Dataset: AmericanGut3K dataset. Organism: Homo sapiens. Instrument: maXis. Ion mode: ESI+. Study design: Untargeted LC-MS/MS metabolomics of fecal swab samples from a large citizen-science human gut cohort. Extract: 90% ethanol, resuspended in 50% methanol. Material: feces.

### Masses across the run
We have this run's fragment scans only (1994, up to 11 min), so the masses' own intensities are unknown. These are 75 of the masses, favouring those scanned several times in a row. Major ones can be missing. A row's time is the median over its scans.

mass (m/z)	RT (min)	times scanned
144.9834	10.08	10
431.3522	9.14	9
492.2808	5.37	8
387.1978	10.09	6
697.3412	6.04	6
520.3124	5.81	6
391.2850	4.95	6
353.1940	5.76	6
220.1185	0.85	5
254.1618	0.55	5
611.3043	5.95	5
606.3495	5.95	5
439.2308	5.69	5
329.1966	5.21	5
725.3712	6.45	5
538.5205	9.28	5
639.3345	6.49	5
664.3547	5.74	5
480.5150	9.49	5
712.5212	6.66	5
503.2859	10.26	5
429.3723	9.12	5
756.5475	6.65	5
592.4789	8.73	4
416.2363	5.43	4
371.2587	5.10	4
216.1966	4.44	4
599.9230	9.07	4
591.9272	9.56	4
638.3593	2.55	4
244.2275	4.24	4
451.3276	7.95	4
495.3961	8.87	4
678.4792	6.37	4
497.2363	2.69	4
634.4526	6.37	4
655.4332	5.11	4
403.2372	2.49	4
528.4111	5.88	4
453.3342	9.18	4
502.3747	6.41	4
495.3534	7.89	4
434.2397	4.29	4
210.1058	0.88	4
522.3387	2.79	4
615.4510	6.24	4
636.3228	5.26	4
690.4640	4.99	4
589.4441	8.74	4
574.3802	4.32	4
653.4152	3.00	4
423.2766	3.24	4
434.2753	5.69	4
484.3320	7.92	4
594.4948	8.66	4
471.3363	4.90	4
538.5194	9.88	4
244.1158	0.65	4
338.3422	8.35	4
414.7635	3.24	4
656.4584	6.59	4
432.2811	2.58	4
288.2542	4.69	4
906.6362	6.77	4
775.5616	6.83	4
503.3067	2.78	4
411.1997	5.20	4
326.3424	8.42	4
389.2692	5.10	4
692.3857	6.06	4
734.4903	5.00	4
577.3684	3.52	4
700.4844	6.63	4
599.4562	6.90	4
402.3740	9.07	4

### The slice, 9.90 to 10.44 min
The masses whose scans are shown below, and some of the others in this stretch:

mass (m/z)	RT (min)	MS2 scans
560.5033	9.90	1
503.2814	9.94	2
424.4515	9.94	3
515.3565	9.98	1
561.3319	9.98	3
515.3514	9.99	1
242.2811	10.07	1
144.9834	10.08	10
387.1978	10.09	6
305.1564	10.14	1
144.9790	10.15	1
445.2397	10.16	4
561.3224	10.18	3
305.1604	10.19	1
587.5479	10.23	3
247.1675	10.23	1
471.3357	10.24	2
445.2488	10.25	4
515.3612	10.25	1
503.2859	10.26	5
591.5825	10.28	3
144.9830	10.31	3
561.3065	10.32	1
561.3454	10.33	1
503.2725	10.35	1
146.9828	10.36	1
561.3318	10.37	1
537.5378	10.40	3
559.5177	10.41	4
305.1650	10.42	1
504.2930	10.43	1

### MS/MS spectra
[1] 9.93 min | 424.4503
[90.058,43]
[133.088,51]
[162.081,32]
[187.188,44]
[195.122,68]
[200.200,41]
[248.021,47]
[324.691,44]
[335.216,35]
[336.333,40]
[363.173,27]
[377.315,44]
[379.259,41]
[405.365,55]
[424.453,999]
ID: Tentative composition C28H58NO+. A better scan would help confirm this.

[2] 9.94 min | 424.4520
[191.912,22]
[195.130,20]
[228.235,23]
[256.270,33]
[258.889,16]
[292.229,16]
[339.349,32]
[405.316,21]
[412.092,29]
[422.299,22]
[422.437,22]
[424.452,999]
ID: Tentative composition C28H58NO+. A better scan would help confirm this.

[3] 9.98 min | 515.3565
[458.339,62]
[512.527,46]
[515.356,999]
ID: Tentative composition C28H51O8+. A better scan would help confirm this.

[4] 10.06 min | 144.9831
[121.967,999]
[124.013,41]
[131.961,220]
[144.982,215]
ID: The ion is C5H2N2NaS+. Some main peaks are unassigned, so the spectrum may be mixed.

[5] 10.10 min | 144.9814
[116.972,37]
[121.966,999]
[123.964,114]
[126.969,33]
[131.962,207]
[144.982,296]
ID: Likely inorganic or metal-containing ion.

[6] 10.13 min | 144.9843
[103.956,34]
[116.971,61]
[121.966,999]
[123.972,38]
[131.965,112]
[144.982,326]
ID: Likely inorganic or metal-containing ion. A better scan would help confirm this.

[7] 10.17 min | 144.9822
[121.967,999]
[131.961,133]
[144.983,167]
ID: Tentative composition C5H2N2NaS+. A better scan would help confirm this. Some main peaks are unassigned, so the spectrum may be mixed.

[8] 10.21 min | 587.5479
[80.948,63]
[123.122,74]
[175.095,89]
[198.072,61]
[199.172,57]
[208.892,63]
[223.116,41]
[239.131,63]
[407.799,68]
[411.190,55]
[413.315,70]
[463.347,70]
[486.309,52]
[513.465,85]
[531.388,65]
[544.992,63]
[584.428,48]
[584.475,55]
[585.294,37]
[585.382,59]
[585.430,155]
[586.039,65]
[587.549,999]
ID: Tentative composition C36H72N2NaO2+. Another ion of the same compound would help confirm this.

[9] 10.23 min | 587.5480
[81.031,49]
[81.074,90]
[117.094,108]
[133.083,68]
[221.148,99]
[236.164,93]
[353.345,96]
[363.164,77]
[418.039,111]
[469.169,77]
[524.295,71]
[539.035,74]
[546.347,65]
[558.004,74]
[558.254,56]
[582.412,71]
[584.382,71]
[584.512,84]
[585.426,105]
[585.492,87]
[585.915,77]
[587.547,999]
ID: Tentative composition C36H72N2NaO2+. Another ion of the same compound would help confirm this.

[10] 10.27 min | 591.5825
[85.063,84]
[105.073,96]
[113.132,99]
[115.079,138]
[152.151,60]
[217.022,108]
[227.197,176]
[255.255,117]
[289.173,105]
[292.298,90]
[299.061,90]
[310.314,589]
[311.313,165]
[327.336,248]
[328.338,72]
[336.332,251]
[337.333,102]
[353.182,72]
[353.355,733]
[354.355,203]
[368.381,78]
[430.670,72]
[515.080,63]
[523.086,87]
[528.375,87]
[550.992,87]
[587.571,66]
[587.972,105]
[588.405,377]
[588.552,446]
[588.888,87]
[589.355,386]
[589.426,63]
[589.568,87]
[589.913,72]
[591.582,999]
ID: Tentative composition C38H75N2O2+. Some main peaks are unassigned, so the spectrum may be mixed.

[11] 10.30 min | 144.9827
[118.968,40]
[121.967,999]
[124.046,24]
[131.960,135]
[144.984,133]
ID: Likely inorganic or metal-containing ion.

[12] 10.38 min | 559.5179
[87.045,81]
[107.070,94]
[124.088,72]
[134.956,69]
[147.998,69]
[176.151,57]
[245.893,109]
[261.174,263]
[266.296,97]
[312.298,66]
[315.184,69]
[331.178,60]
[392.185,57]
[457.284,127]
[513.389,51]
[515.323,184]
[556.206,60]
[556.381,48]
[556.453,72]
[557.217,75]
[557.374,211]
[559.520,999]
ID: Tentative composition C34H68N2NaO2+. Another ion of the same compound would help confirm this.

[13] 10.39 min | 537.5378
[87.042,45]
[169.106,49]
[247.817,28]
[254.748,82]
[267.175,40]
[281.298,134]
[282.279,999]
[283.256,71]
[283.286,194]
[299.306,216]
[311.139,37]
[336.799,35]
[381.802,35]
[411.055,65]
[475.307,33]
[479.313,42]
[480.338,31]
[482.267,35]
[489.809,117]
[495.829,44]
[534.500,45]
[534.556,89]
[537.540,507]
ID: Ranked ion formulas (unconfirmed): C34H69N2O2+ 0.17. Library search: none.

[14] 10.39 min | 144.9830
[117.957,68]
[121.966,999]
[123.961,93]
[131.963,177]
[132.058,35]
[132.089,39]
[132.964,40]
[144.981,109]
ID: Likely inorganic or metal-containing ion.

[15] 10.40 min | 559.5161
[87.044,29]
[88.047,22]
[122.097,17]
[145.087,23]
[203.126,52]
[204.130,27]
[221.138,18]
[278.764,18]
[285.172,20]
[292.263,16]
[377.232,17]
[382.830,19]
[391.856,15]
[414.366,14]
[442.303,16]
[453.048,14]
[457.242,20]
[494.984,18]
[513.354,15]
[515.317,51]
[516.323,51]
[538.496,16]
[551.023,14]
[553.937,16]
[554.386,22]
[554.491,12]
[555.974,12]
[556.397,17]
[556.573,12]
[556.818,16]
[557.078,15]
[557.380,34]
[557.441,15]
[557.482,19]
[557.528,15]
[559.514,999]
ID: Tentative composition C34H68N2NaO2+. Another ion of the same compound would help confirm this.

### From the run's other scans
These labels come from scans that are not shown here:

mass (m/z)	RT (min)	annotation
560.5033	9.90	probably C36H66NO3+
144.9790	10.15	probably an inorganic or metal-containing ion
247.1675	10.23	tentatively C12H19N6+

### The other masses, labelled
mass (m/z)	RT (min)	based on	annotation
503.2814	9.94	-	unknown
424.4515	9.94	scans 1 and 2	tentatively C28H58NO+
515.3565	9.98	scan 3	tentatively C28H51O8+
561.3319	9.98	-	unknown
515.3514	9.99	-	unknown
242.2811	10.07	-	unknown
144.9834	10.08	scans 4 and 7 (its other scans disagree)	probably C5H2N2NaS+ (the spectrum may be mixed)
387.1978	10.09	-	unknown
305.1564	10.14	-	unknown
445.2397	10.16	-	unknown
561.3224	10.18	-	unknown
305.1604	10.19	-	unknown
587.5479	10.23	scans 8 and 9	tentatively C36H72N2NaO2+
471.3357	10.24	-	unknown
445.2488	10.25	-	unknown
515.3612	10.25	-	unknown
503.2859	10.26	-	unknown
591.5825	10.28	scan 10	tentatively C38H75N2O2+ (the spectrum may be mixed)
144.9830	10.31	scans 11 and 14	probably an inorganic or metal-containing ion
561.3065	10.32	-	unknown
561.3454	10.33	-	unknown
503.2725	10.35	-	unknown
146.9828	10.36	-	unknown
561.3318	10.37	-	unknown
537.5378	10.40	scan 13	unknown
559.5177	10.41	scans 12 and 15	tentatively C34H68N2NaO2+
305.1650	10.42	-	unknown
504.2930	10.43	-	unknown